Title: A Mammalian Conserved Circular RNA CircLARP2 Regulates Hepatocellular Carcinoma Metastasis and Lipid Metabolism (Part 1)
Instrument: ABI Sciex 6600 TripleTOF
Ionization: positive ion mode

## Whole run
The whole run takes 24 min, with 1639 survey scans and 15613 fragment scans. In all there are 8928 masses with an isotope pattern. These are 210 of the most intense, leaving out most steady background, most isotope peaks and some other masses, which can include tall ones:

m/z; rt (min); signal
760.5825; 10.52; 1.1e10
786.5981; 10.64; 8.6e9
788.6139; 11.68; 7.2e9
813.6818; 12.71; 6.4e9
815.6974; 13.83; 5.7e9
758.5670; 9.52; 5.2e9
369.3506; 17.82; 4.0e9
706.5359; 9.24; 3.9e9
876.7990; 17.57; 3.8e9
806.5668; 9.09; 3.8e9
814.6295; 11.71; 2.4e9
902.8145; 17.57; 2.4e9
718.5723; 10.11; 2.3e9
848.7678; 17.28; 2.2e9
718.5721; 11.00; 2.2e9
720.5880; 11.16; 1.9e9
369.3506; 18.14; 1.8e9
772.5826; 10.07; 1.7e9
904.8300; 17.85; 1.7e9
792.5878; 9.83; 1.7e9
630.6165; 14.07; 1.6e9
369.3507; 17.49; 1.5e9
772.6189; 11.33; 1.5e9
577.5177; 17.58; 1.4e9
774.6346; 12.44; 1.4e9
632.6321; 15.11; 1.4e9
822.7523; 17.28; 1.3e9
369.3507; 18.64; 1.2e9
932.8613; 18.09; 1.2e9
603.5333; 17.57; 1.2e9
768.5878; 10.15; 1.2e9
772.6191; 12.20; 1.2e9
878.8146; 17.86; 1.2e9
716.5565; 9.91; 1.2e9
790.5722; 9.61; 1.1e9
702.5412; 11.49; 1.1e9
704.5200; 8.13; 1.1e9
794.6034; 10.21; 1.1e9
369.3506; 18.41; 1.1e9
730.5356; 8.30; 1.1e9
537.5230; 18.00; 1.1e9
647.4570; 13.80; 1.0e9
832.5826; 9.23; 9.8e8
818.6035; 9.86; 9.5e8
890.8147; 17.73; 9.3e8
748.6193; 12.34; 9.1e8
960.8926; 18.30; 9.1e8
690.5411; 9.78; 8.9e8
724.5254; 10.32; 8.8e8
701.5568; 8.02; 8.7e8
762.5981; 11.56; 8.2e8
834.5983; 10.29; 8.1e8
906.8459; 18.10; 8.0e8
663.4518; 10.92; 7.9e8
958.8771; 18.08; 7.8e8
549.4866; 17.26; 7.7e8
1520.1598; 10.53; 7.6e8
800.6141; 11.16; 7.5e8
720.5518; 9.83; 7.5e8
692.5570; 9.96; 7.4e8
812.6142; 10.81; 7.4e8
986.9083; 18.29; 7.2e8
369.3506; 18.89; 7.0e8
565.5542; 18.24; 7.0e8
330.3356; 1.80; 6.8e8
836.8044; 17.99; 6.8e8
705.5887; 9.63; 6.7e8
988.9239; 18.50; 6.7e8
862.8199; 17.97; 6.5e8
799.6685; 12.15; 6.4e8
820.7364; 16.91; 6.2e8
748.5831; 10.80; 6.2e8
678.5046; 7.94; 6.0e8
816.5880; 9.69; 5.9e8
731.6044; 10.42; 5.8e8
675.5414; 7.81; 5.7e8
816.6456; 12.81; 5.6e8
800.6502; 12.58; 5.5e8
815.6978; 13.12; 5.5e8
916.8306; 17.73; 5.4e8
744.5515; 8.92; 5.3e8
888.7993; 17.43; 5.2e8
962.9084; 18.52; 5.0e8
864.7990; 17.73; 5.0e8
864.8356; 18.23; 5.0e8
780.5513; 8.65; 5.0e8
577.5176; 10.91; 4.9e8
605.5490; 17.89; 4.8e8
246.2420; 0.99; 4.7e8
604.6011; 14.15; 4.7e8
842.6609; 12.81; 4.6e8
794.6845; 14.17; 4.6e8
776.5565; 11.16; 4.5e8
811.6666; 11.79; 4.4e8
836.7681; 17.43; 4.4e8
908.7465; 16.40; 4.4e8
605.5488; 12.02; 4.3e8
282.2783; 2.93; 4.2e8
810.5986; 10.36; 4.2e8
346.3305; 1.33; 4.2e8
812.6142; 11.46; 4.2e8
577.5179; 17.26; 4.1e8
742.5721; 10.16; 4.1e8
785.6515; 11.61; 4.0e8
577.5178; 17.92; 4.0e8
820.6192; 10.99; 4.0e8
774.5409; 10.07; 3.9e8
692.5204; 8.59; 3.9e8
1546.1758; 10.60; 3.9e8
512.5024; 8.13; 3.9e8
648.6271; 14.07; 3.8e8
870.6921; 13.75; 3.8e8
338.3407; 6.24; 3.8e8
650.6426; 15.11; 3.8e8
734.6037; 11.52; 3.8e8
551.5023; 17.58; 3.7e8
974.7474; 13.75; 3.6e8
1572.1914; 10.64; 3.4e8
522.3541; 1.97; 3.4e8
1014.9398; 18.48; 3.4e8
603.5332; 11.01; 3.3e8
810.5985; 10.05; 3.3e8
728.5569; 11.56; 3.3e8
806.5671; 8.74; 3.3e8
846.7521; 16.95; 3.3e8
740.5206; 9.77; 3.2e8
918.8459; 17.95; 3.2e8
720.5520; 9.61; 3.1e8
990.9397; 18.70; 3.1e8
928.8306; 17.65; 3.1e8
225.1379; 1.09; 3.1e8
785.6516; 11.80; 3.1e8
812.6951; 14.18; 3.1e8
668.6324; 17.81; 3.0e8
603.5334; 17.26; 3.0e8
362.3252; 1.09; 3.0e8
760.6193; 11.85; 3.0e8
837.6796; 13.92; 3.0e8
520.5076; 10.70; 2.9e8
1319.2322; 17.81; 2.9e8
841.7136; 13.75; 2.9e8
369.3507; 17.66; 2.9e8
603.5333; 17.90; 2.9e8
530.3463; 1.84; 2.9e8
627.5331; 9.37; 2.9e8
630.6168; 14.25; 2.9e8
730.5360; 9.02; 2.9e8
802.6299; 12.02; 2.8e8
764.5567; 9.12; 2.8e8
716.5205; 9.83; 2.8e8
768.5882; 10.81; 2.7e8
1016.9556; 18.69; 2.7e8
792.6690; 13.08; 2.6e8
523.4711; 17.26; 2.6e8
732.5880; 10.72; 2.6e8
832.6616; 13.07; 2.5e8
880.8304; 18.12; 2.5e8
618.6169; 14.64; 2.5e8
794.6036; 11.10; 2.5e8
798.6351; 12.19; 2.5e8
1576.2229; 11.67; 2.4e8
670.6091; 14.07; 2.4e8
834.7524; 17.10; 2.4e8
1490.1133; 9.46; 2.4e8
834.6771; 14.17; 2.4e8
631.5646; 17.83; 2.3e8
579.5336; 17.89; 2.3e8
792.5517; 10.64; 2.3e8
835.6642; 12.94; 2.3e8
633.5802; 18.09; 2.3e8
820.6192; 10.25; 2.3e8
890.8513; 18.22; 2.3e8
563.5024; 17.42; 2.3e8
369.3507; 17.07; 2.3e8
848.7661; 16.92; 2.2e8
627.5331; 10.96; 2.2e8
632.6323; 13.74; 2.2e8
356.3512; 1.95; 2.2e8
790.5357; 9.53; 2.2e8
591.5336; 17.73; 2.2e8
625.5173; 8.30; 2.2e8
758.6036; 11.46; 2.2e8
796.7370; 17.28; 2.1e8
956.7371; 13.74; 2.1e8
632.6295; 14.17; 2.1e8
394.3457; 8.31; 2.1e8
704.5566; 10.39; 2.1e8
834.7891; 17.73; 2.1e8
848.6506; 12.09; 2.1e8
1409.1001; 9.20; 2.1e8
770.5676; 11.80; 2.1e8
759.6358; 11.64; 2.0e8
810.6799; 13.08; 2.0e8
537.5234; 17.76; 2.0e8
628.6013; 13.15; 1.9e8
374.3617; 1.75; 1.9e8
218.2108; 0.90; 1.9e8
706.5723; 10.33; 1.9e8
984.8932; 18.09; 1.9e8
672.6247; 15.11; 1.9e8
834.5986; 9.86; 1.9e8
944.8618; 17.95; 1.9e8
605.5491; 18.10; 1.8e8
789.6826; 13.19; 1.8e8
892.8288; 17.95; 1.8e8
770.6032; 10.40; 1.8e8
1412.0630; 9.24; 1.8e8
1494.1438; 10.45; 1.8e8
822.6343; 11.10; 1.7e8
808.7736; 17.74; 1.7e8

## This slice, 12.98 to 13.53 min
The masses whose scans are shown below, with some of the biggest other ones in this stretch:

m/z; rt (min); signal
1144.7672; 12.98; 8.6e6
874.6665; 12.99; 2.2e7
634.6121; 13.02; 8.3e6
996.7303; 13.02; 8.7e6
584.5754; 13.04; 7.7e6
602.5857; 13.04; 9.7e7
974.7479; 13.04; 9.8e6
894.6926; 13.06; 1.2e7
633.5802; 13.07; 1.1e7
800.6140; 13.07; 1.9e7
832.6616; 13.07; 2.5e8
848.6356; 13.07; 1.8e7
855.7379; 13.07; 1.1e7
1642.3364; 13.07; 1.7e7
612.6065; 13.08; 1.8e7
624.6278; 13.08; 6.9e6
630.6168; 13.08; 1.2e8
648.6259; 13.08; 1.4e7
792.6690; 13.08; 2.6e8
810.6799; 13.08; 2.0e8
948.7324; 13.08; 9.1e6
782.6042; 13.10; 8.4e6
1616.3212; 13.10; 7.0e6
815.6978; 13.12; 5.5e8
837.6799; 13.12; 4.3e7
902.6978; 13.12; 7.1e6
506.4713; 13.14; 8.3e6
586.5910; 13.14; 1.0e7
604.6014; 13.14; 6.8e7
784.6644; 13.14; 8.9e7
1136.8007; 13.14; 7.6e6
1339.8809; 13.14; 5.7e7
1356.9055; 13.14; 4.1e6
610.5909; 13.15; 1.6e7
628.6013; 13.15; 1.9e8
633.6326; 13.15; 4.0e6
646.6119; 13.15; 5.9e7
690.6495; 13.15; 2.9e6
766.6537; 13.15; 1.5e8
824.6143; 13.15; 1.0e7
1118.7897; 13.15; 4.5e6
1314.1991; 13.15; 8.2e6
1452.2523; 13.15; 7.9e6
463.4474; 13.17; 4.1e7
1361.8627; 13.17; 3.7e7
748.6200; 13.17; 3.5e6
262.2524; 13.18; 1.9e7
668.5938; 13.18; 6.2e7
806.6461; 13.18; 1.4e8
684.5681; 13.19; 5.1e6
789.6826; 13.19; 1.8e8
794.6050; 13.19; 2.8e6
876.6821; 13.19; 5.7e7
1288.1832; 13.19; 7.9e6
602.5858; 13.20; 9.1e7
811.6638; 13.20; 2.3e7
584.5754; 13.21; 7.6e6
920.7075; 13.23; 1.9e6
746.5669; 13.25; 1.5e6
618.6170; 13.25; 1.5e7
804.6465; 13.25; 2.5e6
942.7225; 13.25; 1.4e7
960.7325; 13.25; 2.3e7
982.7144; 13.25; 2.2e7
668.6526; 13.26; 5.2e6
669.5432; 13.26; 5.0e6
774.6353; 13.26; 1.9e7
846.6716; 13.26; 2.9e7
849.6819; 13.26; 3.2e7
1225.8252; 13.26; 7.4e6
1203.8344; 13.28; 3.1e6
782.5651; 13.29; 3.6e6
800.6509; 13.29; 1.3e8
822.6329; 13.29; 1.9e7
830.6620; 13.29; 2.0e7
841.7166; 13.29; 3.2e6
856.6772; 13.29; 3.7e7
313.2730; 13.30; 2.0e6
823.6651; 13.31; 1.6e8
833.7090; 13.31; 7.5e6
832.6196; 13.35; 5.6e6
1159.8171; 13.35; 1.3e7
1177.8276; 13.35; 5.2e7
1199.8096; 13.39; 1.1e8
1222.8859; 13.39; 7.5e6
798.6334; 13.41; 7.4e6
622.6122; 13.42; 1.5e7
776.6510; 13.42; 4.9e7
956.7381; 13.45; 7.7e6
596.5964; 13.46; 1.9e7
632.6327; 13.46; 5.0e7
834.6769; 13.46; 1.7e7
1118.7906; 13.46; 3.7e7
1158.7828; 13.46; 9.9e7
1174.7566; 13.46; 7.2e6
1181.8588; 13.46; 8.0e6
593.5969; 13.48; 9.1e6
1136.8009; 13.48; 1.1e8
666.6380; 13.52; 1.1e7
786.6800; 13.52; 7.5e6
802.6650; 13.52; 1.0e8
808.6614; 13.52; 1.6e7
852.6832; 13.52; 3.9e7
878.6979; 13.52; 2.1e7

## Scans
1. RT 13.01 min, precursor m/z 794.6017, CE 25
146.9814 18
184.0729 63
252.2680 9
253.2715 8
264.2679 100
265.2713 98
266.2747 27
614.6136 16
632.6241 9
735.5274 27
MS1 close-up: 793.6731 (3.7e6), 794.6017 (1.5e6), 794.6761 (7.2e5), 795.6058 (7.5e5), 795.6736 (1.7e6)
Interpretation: [M+Na]+ of PC O-36:2, C44H86NO7P. Another ion of the same compound would help confirm this. (p = 0.92).
Peak formulas, by exact mass: 264.2679: C18H34N+; 252.2680: C17H34N+; 146.9814: C2H5NaO4P+

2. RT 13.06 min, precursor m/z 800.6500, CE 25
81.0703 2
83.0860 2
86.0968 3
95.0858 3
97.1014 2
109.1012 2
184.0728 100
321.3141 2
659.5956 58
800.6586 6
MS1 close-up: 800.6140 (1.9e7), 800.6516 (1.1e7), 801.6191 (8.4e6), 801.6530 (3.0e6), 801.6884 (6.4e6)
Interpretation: Probably PC O-38:2, C46H90NO7P, as [M+H]+. (p = 0.84) The spectrum may be mixed.
Peak formulas, by exact mass: 800.6586: C46H91NO7P+ precursor; 659.5956: C43H79O4+; 184.0728: C5H15NO4P+

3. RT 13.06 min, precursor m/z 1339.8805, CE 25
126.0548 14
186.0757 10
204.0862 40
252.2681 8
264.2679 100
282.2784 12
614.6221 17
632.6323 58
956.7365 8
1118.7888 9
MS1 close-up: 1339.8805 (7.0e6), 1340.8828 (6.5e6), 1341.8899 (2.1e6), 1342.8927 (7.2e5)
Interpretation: Ion C68H127N2O23+, likely [M+H]+ of C68H126N2O23; structure open. (p = 0.96). Class: Sphingolipids.
Peak formulas, by exact mass: 282.2784: C18H36NO+; 264.2679: C18H34N+; 252.2681: C17H34N+; 204.0862: C8H14NO5+; 186.0757: C8H12NO4+; 126.0548: C6H8NO2+
Candidates for C68H126N2O23 [M+H]+, with the chance of each: Gb4Cer d18:1/24:0, CCCCCCCCCCCCCC=CC(O)C(COC1OC(CO)C(OC2OC(CO)C(OC3OC(CO)C(O)C(OC4OC(CO)C(O)C(O)C4NC(C)=O)C3O)C(O)C2O)C(O)C1O)NC(=O)CCCCCCCCCCCCCCCCCCCCCCC (9%); GA1 d18:1/24:0, CCCCCCCCCCCCCC=CC(O)C(COC1OC(CO)C(OC2OC(CO)C(OC3OC(CO)C(O)C(OC4OC(CO)C(O)C(O)C4O)C3NC(C)=O)C(O)C2O)C(O)C1O)NC(=O)CCCCCCCCCCCCCCCCCCCCCCC (3%); not listed (88%)

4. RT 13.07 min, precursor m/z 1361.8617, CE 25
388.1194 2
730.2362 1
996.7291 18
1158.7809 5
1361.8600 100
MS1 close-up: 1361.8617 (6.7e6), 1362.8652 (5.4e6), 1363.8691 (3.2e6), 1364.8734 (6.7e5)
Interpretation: Appears at about the same time as scan 3, and the two masses fit one molecule, C68H126N2O23, as [M+H]+ there and [M+Na]+ here. The ion is then C68H126N2NaO23+.

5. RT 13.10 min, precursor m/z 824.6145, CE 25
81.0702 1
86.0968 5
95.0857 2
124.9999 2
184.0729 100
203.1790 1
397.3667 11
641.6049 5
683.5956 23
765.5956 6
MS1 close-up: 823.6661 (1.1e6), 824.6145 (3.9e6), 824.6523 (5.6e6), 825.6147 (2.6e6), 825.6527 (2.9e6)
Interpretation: Composition C47H87NO8P+; not identified further. (p = 0.97). Class: Glycerophospholipids.
Peak formulas, by exact mass: 683.5956: C45H79O4+; 397.3667: C25H49O3+; 184.0729: C5H15NO4P+; 86.0968: C5H12N+

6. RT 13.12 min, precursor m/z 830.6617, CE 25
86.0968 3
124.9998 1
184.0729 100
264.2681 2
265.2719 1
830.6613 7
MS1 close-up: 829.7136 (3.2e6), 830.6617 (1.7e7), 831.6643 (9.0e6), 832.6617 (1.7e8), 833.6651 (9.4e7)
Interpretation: PC 39:1, C47H92NO8P, [M+H]+; phosphatidylcholine by its class-specific fragments.
Peak formulas, by exact mass: 830.6613: C47H93NO8P+ precursor; 184.0729: C5H15NO4P+

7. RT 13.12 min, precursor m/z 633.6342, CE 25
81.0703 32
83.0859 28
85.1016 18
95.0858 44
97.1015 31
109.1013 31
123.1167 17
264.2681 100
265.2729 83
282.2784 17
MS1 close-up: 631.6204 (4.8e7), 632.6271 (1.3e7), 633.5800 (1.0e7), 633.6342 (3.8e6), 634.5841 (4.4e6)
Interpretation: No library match. No formula scored well. Fragments with one fitting formula: 123.1167 C9H15+, 109.1013 C8H13+, 97.1015 C7H13+, 95.0858 C7H11+, 85.1016 C6H13+, 83.0859 C6H11+, 81.0703 C6H9+. The spectrum may be mixed.

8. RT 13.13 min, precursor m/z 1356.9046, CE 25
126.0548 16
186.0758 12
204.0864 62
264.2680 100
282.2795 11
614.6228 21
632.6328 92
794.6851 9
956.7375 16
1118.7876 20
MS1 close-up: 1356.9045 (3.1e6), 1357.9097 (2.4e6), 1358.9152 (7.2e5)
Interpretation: Appears at about the same time as scan 3, and together they fit one molecule, C68H126N2O23, as [M+H]+ there and [M+NH4]+ here. Tentatively CCCCCCCCCCCCCC=CC(O)C(COC1OC(CO)C(OC2OC(CO)C(O)C(OC3OC(CO)C(OC4OC(CO)C(O)C(O)C4O)C(O)C3NC(C)=O)C2O)C(O)C1O)NC(=O)CCCCCCCCCCCCCCCCCCCCCCC or a related isomer (C68H126N2O23, [M+NH4]+). (p = 0.52).
Peak formulas, by exact mass: 1118.7876: C55H112N3O19+; 282.2795: C18H36NO+; 264.2680: C18H34N+; 204.0864: C8H14NO5+; 186.0758: C8H12NO4+; 126.0548: C6H8NO2+

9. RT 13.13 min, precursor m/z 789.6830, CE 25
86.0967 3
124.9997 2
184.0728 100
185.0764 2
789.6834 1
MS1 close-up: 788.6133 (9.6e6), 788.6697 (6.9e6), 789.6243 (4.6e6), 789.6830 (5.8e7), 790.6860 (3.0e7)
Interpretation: Ion C45H94N2O6P+, likely [M+H]+ of C45H93N2O6P; structure open. (p = 0.97). Class: Sphingolipids.
Peak formulas, by exact mass: 789.6834: C45H94N2O6P+ precursor; 184.0728: C5H15NO4P+

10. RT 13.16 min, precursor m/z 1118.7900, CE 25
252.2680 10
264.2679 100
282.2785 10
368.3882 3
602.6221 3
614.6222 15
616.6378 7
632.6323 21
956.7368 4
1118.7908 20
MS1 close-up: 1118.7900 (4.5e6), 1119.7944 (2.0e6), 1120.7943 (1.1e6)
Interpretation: Comes out with scan 8, whose fragments include this mass, so it may be a piece broken off in the ion source. From this scan alone: Tentatively CCCCCCCCCCCCCC=CC(O)C(COC1OC(CO)C(OC2OC(CO)C(OC3OC(CO)C(O)C(O)C3O)C(O)C2O)C(O)C1O)NC(=O)CCCCCCCCCCCCCCCCCCCCCCC or a related isomer (C60H113NO18, [M+H-H2O]+). (p = 0.53). Class: Sphingolipids.
Peak formulas, by exact mass: 1118.7908: C60H112NO17+ precursor; 616.6378: C42H82NO+; 282.2785: C18H36NO+; 264.2679: C18H34N+; 252.2680: C17H34N+
Candidates for C60H113NO18 [M+H-H2O]+, with the chance of each: CCCCCCCCCCCCCC=CC(O)C(COC1OC(CO)C(OC2OC(CO)C(OC3OC(CO)C(O)C(O)C3O)C(O)C2O)C(O)C1O)NC(=O)CCCCCCCCCCCCCCCCCCCCCCC (25%); CCCCCCCCCCCCCC=CC(O)C(COC1OC(CO)C(O)C(OC2OC(CO)C(O)C(O)C2O)C1OC1OC(CO)C(O)C(O)C1O)NC(=O)CCCCCCCCCCCCCCCCCCCCCCC (7%); CCCCCCCCCCCCCC=CC(O)C(COC1OC(COC2OC(CO)C(OC3OC(CO)C(O)C(O)C3O)C(O)C2O)C(O)C(O)C1O)NC(=O)CCCCCCCCCCCCCCCCCCCCCCC (6%); iGb3Cer d18:1/24:0, CCCCCCCCCCCCCC=CC(O)C(COC1OC(CO)C(OC2OC(CO)C(O)C(OC3OC(CO)C(O)C(O)C3O)C2O)C(O)C1O)NC(=O)CCCCCCCCCCCCCCCCCCCCCCC (6%); not listed (56%)

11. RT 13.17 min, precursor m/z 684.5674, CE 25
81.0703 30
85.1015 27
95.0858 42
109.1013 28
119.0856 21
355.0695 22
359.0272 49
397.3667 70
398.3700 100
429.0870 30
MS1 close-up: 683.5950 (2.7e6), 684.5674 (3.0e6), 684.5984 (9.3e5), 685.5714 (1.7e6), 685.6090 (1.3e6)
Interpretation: Composition C42H79KNO3+; not identified further. Another ion of the same compound would help confirm this. (p = 0.93).
Peak formulas, by exact mass: 397.3667: C25H49O3+; 119.0856: C9H11+; 109.1013: C8H13+; 95.0858: C7H11+; 85.1015: C6H13+; 81.0703: C6H9+

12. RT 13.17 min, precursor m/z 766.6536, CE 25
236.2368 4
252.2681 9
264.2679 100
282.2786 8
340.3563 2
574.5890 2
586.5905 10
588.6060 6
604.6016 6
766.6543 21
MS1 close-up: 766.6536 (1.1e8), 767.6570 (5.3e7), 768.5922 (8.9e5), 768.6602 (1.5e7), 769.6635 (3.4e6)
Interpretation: Ion C46H88NO7+, likely [M+H-H2O]+ of C46H89NO8; structure open. (p = 0.99). Class: Sphingolipids.
Peak formulas, by exact mass: 766.6543: C46H88NO7+ precursor; 604.6016: C40H78NO2+; 282.2786: C18H36NO+; 264.2679: C18H34N+; 252.2681: C17H34N+

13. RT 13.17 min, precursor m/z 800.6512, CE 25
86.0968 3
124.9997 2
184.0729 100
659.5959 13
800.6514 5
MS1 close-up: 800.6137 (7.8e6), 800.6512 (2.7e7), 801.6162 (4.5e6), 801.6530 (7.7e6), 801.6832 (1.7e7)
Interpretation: Probably PC O-38:2, C46H90NO7P, as [M+H]+. (p = 0.86).
Peak formulas, by exact mass: 800.6514: C46H91NO7P+ precursor; 659.5959: C43H79O4+; 184.0729: C5H15NO4P+

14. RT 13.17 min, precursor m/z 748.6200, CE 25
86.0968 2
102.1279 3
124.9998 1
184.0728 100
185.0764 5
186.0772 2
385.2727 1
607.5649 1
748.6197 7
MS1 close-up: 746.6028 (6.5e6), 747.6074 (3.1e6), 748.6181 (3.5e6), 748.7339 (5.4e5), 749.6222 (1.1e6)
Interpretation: Level 3: PC O-34:0 | C42H86NO7P | [M+H]+.
Peak formulas, by exact mass: 748.6197: C42H87NO7P+ precursor; 184.0728: C5H15NO4P+

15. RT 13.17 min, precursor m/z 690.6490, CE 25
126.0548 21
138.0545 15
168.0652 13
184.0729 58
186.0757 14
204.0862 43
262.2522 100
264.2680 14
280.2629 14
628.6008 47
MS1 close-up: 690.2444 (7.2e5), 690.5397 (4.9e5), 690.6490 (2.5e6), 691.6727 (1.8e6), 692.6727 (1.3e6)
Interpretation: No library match. No formula scored well. Fragments with one fitting formula: 168.0652 C8H10NO3+, 138.0545 C7H8NO2+, 126.0548 C6H8NO2+.

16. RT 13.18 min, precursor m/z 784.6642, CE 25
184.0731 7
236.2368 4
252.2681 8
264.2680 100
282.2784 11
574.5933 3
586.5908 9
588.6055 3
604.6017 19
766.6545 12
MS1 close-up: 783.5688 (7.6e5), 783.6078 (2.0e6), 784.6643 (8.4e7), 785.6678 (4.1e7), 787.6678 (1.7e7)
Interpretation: Elutes with scan 12, and the two masses fit one molecule, C46H89NO8, as [M+H-H2O]+ there and [M+H]+ here. hexosylceramide; HexCer 18:1;O2/22:0; C46H89NO8; [M+H]+. Double-bond positions are not determined.
Peak formulas, by exact mass: 766.6545: C46H88NO7+ (loss of H2O); 604.6017: C40H78NO2+; 586.5908: C40H76NO+; 282.2784: C18H36NO+; 264.2680: C18H34N+; 252.2681: C17H34N+; 236.2368: C16H30N+

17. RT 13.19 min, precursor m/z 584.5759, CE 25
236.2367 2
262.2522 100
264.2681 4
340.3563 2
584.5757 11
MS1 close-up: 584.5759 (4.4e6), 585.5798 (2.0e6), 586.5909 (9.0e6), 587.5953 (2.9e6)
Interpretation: Ion formula probably C40H74NO+. Another ion of the same compound would help confirm this. (p = 0.83).
Peak formulas, by exact mass: 584.5757: C40H74NO+ precursor; 264.2681: C18H34N+; 262.2522: C18H32N+

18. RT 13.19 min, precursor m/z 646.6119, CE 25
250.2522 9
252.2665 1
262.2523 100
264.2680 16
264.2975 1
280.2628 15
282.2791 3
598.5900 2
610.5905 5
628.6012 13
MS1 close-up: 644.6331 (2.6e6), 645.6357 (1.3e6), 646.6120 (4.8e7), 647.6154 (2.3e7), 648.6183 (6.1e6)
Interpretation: [M+H]+ of Cer 42:3;O2, C42H79NO3. (p = 0.98).
Peak formulas, by exact mass: 628.6012: C42H78NO2+ (loss of H2O); 280.2628: C18H34NO+; 264.2680: C18H34N+; 262.2523: C18H32N+; 250.2522: C17H32N+

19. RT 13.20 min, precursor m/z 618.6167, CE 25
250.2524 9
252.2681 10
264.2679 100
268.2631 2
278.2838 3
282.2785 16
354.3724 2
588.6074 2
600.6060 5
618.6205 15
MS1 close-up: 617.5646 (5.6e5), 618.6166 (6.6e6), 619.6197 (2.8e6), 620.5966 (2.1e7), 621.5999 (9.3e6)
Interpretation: Composition C41H80NO2+; not identified further. (p = 1.00). Class: Sphingolipids.
Peak formulas, by exact mass: 618.6205: C41H80NO2+ precursor; 282.2785: C18H36NO+; 264.2679: C18H34N+; 252.2681: C17H34N+; 250.2524: C17H32N+

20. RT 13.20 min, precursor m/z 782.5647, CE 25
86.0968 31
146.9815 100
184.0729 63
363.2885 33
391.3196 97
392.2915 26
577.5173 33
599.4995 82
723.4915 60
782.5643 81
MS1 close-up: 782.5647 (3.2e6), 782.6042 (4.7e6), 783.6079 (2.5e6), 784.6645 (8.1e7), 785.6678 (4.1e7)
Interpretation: Probably PC 34:1, C42H82NO8P, as [M+Na]+. Another ion of the same compound would help confirm this. (p = 0.87) The spectrum may be mixed.
Peak formulas, by exact mass: 782.5643: C42H82NNaO8P+ precursor; 599.4995: C37H68NaO4+; 577.5173: C35H70NaO4+; 391.3196: C23H44NaO3+; 363.2885: C23H39O3+; 146.9815: C2H5NaO4P+; 86.0968: C5H12N+

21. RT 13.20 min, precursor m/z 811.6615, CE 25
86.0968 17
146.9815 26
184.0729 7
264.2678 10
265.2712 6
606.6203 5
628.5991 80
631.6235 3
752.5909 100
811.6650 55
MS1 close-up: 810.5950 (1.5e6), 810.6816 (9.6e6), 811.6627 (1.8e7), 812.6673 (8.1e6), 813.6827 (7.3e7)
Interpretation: Comes out with scan 9, and together they fit one molecule, C45H93N2O6P, as [M+H]+ there and [M+Na]+ here. Probably SM 40:0;O2, C45H93N2O6P, as [M+Na]+. (p = 0.75).
Peak formulas, by exact mass: 811.6650: C45H93N2NaO6P+ precursor; 752.5909: C42H84NNaO6P+ (loss of C3H9N); 628.5991: C40H79NNaO2+; 606.6203: C40H80NO2+; 264.2678: C18H34N+; 146.9815: C2H5NaO4P+; 86.0968: C5H12N+

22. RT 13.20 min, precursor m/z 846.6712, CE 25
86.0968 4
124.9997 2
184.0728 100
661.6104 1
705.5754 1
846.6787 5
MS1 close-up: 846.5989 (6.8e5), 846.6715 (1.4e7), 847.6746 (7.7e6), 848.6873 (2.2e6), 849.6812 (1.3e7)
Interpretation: Ion formula probably C49H94NNaO6P+. Another ion of the same compound would help confirm this. (p = 0.77)

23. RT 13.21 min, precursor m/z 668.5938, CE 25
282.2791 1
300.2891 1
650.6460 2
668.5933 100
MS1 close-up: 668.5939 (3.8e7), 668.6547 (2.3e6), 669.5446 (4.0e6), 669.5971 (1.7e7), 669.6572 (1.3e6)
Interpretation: Comes out with scan 18, and the two masses fit one molecule, C42H79NO3, as [M+H]+ there and [M+Na]+ here. So this ion is probably C42H79NNaO3+.

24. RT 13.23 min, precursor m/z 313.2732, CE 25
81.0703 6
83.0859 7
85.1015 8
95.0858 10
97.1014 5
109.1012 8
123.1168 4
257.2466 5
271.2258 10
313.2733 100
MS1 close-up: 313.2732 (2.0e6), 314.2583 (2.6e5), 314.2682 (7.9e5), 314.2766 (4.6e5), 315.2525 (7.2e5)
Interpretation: Probably MG 16:0, C19H38O4, as [M+H-H2O]+. (p = 0.72).
Peak formulas, by exact mass: 313.2733: C19H37O3+ precursor; 123.1168: C9H15+; 109.1012: C8H13+; 97.1014: C7H13+; 95.0858: C7H11+; 85.1015: C6H13+; 83.0859: C6H11+; 81.0703: C6H9+

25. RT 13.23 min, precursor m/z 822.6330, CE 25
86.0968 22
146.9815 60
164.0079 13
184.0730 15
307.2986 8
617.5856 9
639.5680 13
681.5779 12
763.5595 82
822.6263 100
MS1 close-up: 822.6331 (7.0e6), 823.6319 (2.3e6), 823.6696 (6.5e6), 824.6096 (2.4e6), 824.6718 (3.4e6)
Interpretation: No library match. No formula scored well. Fragments with one fitting formula: 86.0968 C5H12N+.

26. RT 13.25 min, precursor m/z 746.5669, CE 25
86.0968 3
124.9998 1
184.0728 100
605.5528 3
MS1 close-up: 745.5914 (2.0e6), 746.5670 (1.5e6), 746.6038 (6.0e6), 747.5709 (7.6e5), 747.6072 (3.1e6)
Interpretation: [M+H]+ of PC 33:1, C41H80NO8P. (p = 0.97).
Peak formulas, by exact mass: 184.0728: C5H15NO4P+

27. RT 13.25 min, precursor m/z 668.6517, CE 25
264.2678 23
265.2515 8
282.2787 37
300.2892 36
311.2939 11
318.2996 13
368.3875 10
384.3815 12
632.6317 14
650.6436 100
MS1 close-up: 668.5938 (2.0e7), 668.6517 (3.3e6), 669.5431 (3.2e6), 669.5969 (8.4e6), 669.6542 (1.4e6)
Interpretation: Ion C42H86NO4+, likely [M+H]+ of C42H85NO4; structure open. (p = 0.99). Class: Sphingolipids.
Peak formulas, by exact mass: 650.6436: C42H84NO3+ (loss of H2O); 318.2996: C18H40NO3+; 311.2939: C20H39O2+; 300.2892: C18H38NO2+; 282.2787: C18H36NO+; 264.2678: C18H34N+

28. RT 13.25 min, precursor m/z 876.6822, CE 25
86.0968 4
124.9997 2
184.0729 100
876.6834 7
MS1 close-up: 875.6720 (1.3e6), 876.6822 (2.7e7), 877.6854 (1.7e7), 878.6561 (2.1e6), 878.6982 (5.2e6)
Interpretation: Probably PC O-44:6, C52H94NO7P, as [M+H]+. (p = 0.88).
Peak formulas, by exact mass: 876.6834: C52H95NO7P+ precursor; 184.0729: C5H15NO4P+

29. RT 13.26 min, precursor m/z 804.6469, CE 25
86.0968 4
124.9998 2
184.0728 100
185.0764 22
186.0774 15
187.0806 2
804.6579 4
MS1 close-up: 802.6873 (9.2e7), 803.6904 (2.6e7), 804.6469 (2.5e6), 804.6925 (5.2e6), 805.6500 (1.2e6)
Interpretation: Ion C45H91NO8P+, likely [M+H]+ of C45H90NO8P; structure open. (p = 0.98). Class: Glycerophospholipids.
Peak formulas, by exact mass: 184.0728: C5H15NO4P+

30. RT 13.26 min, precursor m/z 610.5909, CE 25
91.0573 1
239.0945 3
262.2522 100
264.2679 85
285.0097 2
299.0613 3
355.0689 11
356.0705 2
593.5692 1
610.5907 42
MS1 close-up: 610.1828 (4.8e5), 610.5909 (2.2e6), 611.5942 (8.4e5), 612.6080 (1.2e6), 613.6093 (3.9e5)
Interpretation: Appears at about the same time as scan 18, and together they fit one molecule, C42H79NO3, as [M+H]+ there and [M+H-2H2O]+ here. That would make the ion C42H76NO+.
Peak formulas, by exact mass: 610.5907: C42H76NO+ precursor; 264.2679: C18H34N+; 262.2522: C18H32N+

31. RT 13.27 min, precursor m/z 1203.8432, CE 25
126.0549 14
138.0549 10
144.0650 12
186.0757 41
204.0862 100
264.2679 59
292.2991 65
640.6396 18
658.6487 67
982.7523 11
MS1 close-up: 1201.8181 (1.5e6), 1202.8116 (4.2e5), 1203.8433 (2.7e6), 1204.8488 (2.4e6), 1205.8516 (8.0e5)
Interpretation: Ion C64H119N2O18+, likely [M+H]+ of C64H118N2O18; structure open. (p = 0.99). Class: Sphingolipids.
Peak formulas, by exact mass: 292.2991: C20H38N+; 264.2679: C18H34N+; 204.0862: C8H14NO5+; 186.0757: C8H12NO4+; 144.0650: C6H10NO3+; 138.0549: C7H8NO2+; 126.0549: C6H8NO2+
Candidates for C64H118N2O18 [M+H]+, with the chance of each: GA2 d20:1/24:1, CCCCCCCCC=CCCCCCCCCCCCCCC(=O)NC(COC1OC(CO)C(OC2OC(CO)C(OC3OC(CO)C(O)C(O)C3NC(C)=O)C(O)C2O)C(O)C1O)C(O)C=CCCCCCCCCCCCCCCC (21%); GA2 d18:1/26:1, CCCCCCCCC=CCCCCCCCCCCCCCCCC(=O)NC(COC1OC(CO)C(OC2OC(CO)C(OC3OC(CO)C(O)C(O)C3NC(C)=O)C(O)C2O)C(O)C1O)C(O)C=CCCCCCCCCCCCCC (11%); CCCCCCCCC=CCCCCCCCCCCCCCCCC(=O)NC(COC1OC(CO)C(OC2OC(CO)C(O)C(OC3OC(CO)C(O)C(O)C3NC(C)=O)C2O)C(O)C1O)C(O)C=CCCCCCCCCCCCCC (6%); not listed (62%)

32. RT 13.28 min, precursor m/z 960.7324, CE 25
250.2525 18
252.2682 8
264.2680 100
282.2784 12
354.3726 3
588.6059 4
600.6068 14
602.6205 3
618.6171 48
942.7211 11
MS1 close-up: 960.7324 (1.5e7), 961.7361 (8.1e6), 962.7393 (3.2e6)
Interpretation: Ion C53H102NO13+, likely [M+H]+ of C53H101NO13; structure open. (p = 1.00). Class: Sphingolipids.
Peak formulas, by exact mass: 618.6171: C41H80NO2+; 600.6068: C41H78NO+; 282.2784: C18H36NO+; 264.2680: C18H34N+; 252.2682: C17H34N+; 250.2525: C17H32N+

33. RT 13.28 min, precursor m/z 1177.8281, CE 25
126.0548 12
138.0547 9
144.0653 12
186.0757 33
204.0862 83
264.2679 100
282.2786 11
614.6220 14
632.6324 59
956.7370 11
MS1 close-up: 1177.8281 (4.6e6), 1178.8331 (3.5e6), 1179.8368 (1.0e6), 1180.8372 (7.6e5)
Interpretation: Tentatively CCCCCCCCCCCCCC=CC(O)C(COC1OC(CO)C(OC2OC(CO)C(O)C(OC3OC(CO)C(O)C(O)C3NC(C)=O)C2O)C(O)C1O)NC(=O)CCCCCCCCCCCCCCCCCCCCCCC or a related isomer (C62H116N2O18, [M+H]+). (p = 0.53). Class: Sphingolipids.
Peak formulas, by exact mass: 282.2786: C18H36NO+; 264.2679: C18H34N+; 204.0862: C8H14NO5+; 186.0757: C8H12NO4+; 144.0653: C6H10NO3+; 138.0547: C7H8NO2+; 126.0548: C6H8NO2+
Candidates for C62H116N2O18 [M+H]+, with the chance of each: CCCCCCCCCCCCCC=CC(O)C(COC1OC(CO)C(OC2OC(CO)C(O)C(OC3OC(CO)C(O)C(O)C3NC(C)=O)C2O)C(O)C1O)NC(=O)CCCCCCCCCCCCCCCCCCCCCCC (21%); GA2 d18:1/24:0, CCCCCCCCCCCCCC=CC(O)C(COC1OC(CO)C(OC2OC(CO)C(OC3OC(CO)C(O)C(O)C3NC(C)=O)C(O)C2O)C(O)C1O)NC(=O)CCCCCCCCCCCCCCCCCCCCCCC (11%); not listed (68%)

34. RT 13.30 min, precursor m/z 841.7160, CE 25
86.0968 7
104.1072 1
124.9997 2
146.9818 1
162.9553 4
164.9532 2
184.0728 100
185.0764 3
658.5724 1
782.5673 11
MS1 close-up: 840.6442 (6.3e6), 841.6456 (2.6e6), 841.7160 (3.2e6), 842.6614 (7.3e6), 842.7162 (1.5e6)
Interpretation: Lipid: SM 44:2;O2 (C49H97N2O6P, [M+H]+).
Peak formulas, by exact mass: 184.0728: C5H15NO4P+; 86.0968: C5H12N+

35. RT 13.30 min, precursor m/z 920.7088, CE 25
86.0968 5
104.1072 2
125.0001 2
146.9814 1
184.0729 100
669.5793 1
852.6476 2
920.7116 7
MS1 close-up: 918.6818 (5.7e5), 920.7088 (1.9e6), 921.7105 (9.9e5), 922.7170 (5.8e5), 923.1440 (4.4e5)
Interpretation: PC 46:5, C54H98NO8P, [M+H]+; phosphatidylcholine by its class-specific fragments.
Peak formulas, by exact mass: 920.7116: C54H99NO8P+ precursor; 184.0729: C5H15NO4P+; 86.0968: C5H12N+

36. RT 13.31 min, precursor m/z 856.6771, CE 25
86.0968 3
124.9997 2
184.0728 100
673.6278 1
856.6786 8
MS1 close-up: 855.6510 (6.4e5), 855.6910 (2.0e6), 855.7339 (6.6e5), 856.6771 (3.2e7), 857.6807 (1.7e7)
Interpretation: Ion C49H95NO8P+, likely [M+H]+ of C49H94NO8P; structure open. (p = 0.99). Class: Glycerophospholipids.
Peak formulas, by exact mass: 856.6786: C49H95NO8P+ precursor; 184.0728: C5H15NO4P+

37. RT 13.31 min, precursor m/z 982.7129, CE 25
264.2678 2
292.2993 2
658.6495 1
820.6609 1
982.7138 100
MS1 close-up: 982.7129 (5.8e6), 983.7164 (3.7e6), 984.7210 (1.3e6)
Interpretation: Appears at about the same time as scan 32, and together they fit one molecule, C53H101NO13, as [M+H]+ there and [M+Na]+ here. [M+Na]+ of Hex2Cer 41:1;O2, C53H101NO13. Another ion of the same compound would help confirm this. (p = 0.90).
Peak formulas, by exact mass: 982.7138: C53H101NNaO13+ precursor; 292.2993: C20H38N+; 264.2678: C18H34N+

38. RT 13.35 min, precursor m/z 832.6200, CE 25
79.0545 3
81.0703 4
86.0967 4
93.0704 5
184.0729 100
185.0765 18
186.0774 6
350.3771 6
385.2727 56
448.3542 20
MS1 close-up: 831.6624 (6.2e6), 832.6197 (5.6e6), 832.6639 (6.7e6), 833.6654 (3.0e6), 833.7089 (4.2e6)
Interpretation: Composition C49H87NO7P+; not identified further. (p = 0.96). Class: Glycerophospholipids.
Peak formulas, by exact mass: 448.3542: C24H51NO4P+; 184.0729: C5H15NO4P+; 93.0704: C7H9+; 86.0967: C5H12N+

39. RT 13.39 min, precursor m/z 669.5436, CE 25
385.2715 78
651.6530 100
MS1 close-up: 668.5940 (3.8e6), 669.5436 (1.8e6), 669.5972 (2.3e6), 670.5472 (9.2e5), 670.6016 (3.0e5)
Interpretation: Ion formula probably C43H73O5+. The spectrum may be mixed.

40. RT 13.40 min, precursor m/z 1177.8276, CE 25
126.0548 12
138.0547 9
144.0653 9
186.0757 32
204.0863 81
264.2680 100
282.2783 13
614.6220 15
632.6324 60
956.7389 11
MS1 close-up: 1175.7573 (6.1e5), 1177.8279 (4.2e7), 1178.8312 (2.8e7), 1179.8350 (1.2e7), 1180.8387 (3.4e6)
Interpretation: Tentatively CCCCCCCCCCCCCC=CC(O)C(COC1OC(CO)C(OC2OC(CO)C(O)C(OC3OC(CO)C(O)C(O)C3NC(C)=O)C2O)C(O)C1O)NC(=O)CCCCCCCCCCCCCCCCCCCCCCC or a related isomer (C62H116N2O18, [M+H]+). (p = 0.53). Class: Sphingolipids.
Peak formulas, by exact mass: 956.7389: C54H102NO12+; 264.2680: C18H34N+; 204.0863: C8H14NO5+; 186.0757: C8H12NO4+; 144.0653: C6H10NO3+; 138.0547: C7H8NO2+; 126.0548: C6H8NO2+
Candidates for C62H116N2O18 [M+H]+, with the chance of each: CCCCCCCCCCCCCC=CC(O)C(COC1OC(CO)C(OC2OC(CO)C(O)C(OC3OC(CO)C(O)C(O)C3NC(C)=O)C2O)C(O)C1O)NC(=O)CCCCCCCCCCCCCCCCCCCCCCC (21%); GA2 d18:1/24:0, CCCCCCCCCCCCCC=CC(O)C(COC1OC(CO)C(OC2OC(CO)C(OC3OC(CO)C(O)C(O)C3NC(C)=O)C(O)C2O)C(O)C1O)NC(=O)CCCCCCCCCCCCCCCCCCCCCCC (11%); not listed (68%)

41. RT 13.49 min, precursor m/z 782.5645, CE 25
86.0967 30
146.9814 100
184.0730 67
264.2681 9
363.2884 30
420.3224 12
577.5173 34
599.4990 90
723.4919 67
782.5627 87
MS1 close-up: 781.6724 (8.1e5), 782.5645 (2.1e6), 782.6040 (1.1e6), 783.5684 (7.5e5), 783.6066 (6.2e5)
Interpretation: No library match. No formula scored well. Precursor loses C3H9N to 723.4919. Fragments with one fitting formula: 86.0967 C5H12N+.

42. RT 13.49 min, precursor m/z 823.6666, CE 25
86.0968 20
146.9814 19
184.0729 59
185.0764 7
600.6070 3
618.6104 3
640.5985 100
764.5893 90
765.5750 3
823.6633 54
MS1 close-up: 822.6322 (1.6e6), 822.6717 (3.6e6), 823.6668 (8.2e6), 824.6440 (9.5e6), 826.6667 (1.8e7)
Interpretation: Composition C46H93N2NaO6P+; not identified further.

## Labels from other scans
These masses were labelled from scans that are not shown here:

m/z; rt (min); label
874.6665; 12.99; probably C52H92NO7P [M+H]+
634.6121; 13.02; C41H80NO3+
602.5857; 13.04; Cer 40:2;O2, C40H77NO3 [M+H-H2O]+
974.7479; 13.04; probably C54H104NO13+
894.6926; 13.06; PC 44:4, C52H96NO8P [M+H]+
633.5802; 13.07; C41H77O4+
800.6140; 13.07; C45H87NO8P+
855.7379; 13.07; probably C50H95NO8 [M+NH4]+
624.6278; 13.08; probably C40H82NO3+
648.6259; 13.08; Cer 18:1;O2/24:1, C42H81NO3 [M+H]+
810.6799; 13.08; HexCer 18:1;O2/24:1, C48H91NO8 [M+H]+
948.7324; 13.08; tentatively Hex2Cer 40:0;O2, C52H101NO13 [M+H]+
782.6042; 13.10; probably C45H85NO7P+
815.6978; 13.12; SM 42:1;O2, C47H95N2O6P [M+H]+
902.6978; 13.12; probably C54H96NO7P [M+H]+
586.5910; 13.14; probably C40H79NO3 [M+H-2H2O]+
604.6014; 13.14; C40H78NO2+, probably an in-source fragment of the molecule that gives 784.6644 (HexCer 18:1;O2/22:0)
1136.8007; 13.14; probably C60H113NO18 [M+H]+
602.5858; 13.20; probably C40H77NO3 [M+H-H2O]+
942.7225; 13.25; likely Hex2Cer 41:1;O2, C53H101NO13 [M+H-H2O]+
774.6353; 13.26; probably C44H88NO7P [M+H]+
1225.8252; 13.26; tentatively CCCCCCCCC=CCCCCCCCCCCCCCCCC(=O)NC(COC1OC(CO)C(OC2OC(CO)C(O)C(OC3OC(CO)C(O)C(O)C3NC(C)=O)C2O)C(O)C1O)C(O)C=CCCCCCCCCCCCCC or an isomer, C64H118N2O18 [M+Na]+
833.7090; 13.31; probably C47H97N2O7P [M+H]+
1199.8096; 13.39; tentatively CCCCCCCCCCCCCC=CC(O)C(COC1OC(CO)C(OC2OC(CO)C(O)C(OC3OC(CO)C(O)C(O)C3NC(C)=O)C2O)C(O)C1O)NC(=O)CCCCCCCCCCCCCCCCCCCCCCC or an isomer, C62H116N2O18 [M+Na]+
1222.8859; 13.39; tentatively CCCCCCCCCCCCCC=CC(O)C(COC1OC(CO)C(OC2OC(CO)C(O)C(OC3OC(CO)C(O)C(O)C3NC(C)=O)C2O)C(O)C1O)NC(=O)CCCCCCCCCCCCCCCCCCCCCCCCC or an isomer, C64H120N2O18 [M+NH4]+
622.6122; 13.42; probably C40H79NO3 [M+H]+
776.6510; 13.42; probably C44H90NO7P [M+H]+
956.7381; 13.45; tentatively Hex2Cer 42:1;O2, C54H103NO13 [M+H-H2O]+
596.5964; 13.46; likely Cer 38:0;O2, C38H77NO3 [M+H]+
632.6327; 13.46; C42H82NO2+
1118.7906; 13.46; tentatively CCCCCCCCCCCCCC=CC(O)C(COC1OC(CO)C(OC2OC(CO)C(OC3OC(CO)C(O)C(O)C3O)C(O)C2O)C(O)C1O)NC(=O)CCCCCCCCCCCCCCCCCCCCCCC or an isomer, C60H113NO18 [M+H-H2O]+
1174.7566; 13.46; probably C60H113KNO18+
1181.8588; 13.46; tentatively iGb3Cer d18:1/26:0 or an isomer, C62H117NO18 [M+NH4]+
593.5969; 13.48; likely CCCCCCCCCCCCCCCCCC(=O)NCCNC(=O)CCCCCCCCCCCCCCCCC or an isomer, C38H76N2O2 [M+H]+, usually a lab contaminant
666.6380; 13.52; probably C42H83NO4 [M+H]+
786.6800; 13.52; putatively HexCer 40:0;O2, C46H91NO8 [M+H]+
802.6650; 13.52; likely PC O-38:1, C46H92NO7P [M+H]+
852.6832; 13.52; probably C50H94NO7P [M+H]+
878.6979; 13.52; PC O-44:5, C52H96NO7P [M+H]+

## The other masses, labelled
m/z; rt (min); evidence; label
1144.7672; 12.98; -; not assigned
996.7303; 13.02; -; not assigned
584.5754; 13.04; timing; probably [M+H-2H2O]+ of the molecule that gives 602.5857 (Cer 40:2;O2)
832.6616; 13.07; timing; probably [M+Na]+ of the molecule that gives 810.6799 (HexCer 18:1;O2/24:1)
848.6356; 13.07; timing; probably [M+K]+ of the molecule that gives 810.6799 (HexCer 18:1;O2/24:1)
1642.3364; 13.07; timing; probably [2M+Na]+ of the molecule that gives 810.6799 (HexCer 18:1;O2/24:1)
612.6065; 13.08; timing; probably [M+H-2H2O]+ of the molecule that gives 648.6259 (Cer 18:1;O2/24:1)
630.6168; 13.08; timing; probably [M+H-H2O]+ of the molecule that gives 648.6259 (Cer 18:1;O2/24:1)
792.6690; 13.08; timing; probably [M+H-H2O]+ of the molecule that gives 810.6799 (HexCer 18:1;O2/24:1)
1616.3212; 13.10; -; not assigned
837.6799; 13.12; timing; probably [M+Na]+ of the molecule that gives 815.6978 (SM 42:1;O2)
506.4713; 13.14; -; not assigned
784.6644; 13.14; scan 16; HexCer 18:1;O2/22:0, C46H89NO8 [M+H]+
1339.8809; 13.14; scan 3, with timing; probably [M+H]+ of the molecule that gives 1356.9055 (C68H126N2O23)
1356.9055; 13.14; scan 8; tentatively CCCCCCCCCCCCCC=CC(O)C(COC1OC(CO)C(OC2OC(CO)C(O)C(OC3OC(CO)C(OC4OC(CO)C(O)C(O)C4O)C(O)C3NC(C)=O)C2O)C(O)C1O)NC(=O)CCCCCCCCCCCCCCCCCCCCCCC or an isomer, C68H126N2O23 [M+NH4]+
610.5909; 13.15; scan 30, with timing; probably [M+H-2H2O]+ of the molecule that gives 646.6119 (Cer 42:3;O2)
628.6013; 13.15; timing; probably [M+H-H2O]+ of the molecule that gives 646.6119 (Cer 42:3;O2)
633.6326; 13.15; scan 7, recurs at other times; not assigned (perhaps background, or a peak's tail)
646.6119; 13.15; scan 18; Cer 42:3;O2, C42H79NO3 [M+H]+
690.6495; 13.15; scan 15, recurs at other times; not assigned (perhaps background, or a peak's tail)
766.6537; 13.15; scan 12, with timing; probably [M+H-H2O]+ of the molecule that gives 784.6644 (HexCer 18:1;O2/22:0)
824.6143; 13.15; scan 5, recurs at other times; C47H87NO8P+ (perhaps background, or a peak's tail)
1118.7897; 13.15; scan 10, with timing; tentatively CCCCCCCCCCCCCC=CC(O)C(COC1OC(CO)C(OC2OC(CO)C(OC3OC(CO)C(O)C(O)C3O)C(O)C2O)C(O)C1O)NC(=O)CCCCCCCCCCCCCCCCCCCCCCC or an isomer, C60H113NO18 [M+H-H2O]+, though it may just be an in-source fragment of the molecule that gives 1356.9055 (C68H126N2O23)
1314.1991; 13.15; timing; probably [2M+Na]+ of the molecule that gives 646.6119 (Cer 42:3;O2)
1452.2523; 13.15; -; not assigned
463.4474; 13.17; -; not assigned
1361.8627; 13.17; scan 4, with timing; probably [M+Na]+ of the molecule that gives 1356.9055 (C68H126N2O23)
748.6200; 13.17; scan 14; PC O-34:0, C42H86NO7P [M+H]+
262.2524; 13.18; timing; probably an in-source fragment of the molecule that gives 646.6119 (Cer 42:3;O2)
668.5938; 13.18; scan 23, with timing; probably [M+Na]+ of the molecule that gives 646.6119 (Cer 42:3;O2)
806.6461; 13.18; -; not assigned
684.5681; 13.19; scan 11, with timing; probably [M+K]+ of the molecule that gives 646.6119 (Cer 42:3;O2)
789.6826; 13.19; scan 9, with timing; probably [M+H]+ of the molecule that gives 811.6638 (likely SM 40:0;O2)
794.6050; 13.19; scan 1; likely PC O-36:2, C44H86NO7P [M+Na]+
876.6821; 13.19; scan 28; likely PC O-44:6, C52H94NO7P [M+H]+
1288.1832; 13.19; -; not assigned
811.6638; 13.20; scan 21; likely SM 40:0;O2, C45H93N2O6P [M+Na]+
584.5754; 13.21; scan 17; tentatively C40H74NO+
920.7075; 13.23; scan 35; PC 46:5, C54H98NO8P [M+H]+
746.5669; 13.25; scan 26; PC 33:1, C41H80NO8P [M+H]+
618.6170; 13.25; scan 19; C41H80NO2+
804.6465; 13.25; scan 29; probably C45H90NO8P [M+H]+
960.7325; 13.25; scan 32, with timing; probably [M+H]+ of the molecule that gives 982.7144 (likely Hex2Cer 41:1;O2)
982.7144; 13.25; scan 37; likely Hex2Cer 41:1;O2, C53H101NO13 [M+Na]+
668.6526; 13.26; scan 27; probably C42H85NO4 [M+H]+
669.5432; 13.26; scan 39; tentatively C43H73O5+ (the spectrum may be mixed)
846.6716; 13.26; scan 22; tentatively C49H94NNaO6P+
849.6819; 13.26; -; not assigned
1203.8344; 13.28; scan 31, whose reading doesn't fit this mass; not assigned
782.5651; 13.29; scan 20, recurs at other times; likely PC 34:1, C42H82NO8P [M+Na]+ (the spectrum may be mixed) (perhaps background, or a peak's tail)
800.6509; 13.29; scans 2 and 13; likely PC O-38:2, C46H90NO7P [M+H]+ (the spectrum may be mixed)
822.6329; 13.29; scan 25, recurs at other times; not assigned (perhaps background, or a peak's tail)
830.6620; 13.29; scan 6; PC 39:1, C47H92NO8P [M+H]+
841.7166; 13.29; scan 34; SM 44:2;O2, C49H97N2O6P [M+H]+
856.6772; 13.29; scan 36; probably C49H94NO8P [M+H]+
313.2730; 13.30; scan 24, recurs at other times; likely MG 16:0, C19H38O4 [M+H-H2O]+ (perhaps background, or a peak's tail)
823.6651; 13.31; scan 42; probably C46H93N2NaO6P+
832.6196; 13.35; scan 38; C49H87NO7P+
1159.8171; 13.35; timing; probably [M+H-H2O]+ of the molecule that gives 1177.8276 (C62H116N2O18)
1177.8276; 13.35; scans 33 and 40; tentatively CCCCCCCCCCCCCC=CC(O)C(COC1OC(CO)C(OC2OC(CO)C(O)C(OC3OC(CO)C(O)C(O)C3NC(C)=O)C2O)C(O)C1O)NC(=O)CCCCCCCCCCCCCCCCCCCCCCC or an isomer, C62H116N2O18 [M+H]+
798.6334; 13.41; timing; probably [M+Na]+ of the molecule that gives 776.6510 (C44H90NO7P)
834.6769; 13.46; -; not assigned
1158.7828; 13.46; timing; probably [M+Na]+ of the molecule that gives 1118.7906 (C60H113NO18)
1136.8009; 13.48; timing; probably [M+H]+ of the molecule that gives 1118.7906 (C60H113NO18)
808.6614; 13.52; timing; probably [M+Na]+ of the molecule that gives 786.6800 (putatively HexCer 40:0;O2)

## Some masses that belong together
- At 13.04 min, 2 masses probably come from one molecule, Cer 40:2;O2 (C40H77NO3): 602.5857 [M+H-H2O]+ and 584.5754 [M+H-2H2O]+.
- At 13.08 min, 5 masses probably come from one molecule, HexCer 18:1;O2/24:1 (C48H91NO8): 810.6799 [M+H]+, 832.6616 [M+Na]+, 848.6356 [M+K]+, 792.6690 [M+H-H2O]+ and 1642.3364 [2M+Na]+.
- At 13.08 min, 3 masses probably come from one molecule, Cer 18:1;O2/24:1 (C42H81NO3): 648.6259 [M+H]+, 630.6168 [M+H-H2O]+ and 612.6065 [M+H-2H2O]+.
- At 13.12 min, 2 masses probably come from one molecule, SM 42:1;O2 (C47H95N2O6P): 815.6978 [M+H]+ and 837.6799 [M+Na]+.
- At 13.14 min, 3 masses probably come from one molecule, HexCer 18:1;O2/22:0 (C46H89NO8): 784.6644 [M+H]+, 766.6537 [M+H-H2O]+ and 604.6014 fragment.
- At 13.14 min, 3 masses probably come from one molecule, tentatively CCCCCCCCCCCCCC=CC(O)C(COC1OC(CO)C(OC2OC(CO)C(O)C(OC3OC(CO)C(OC4OC(CO)C(O)C(O)C4O)C(O)C3NC(C)=O)C2O)C(O)C1O)NC(=O)CCCCCCCCCCCCCCCCCCCCCCC or an isomer (C68H126N2O23): 1356.9055 [M+NH4]+, 1339.8809 [M+H]+ and 1361.8627 [M+Na]+.
- At 13.15 min, 7 masses probably come from one molecule, Cer 42:3;O2 (C42H79NO3): 646.6119 [M+H]+, 668.5938 [M+Na]+, 684.5681 [M+K]+, 628.6013 [M+H-H2O]+, 610.5909 [M+H-2H2O]+, 1314.1991 [2M+Na]+ and 262.2524 fragment.
- At 13.20 min, 2 masses probably come from one molecule, likely SM 40:0;O2 (C45H93N2O6P): 811.6638 [M+Na]+ and 789.6826 [M+H]+.
- At 13.25 min, 2 masses probably come from one molecule, likely Hex2Cer 41:1;O2 (C53H101NO13): 982.7144 [M+Na]+ and 960.7325 [M+H]+.
- At 13.35 min, 2 masses probably come from one molecule, tentatively CCCCCCCCCCCCCC=CC(O)C(COC1OC(CO)C(OC2OC(CO)C(O)C(OC3OC(CO)C(O)C(O)C3NC(C)=O)C2O)C(O)C1O)NC(=O)CCCCCCCCCCCCCCCCCCCCCCC or an isomer (C62H116N2O18): 1177.8276 [M+H]+ and 1159.8171 [M+H-H2O]+.
- At 13.42 min, 2 masses probably come from one molecule, C44H90NO7P: 776.6510 [M+H]+ and 798.6334 [M+Na]+.
- At 13.46 min, 3 masses probably come from one molecule, tentatively CCCCCCCCCCCCCC=CC(O)C(COC1OC(CO)C(OC2OC(CO)C(OC3OC(CO)C(O)C(O)C3O)C(O)C2O)C(O)C1O)NC(=O)CCCCCCCCCCCCCCCCCCCCCCC or an isomer (C60H113NO18): 1118.7906 [M+H-H2O]+, 1136.8009 [M+H]+ and 1158.7828 [M+Na]+.
- At 13.52 min, 2 masses probably come from one molecule, putatively HexCer 40:0;O2 (C46H91NO8): 786.6800 [M+H]+ and 808.6614 [M+Na]+.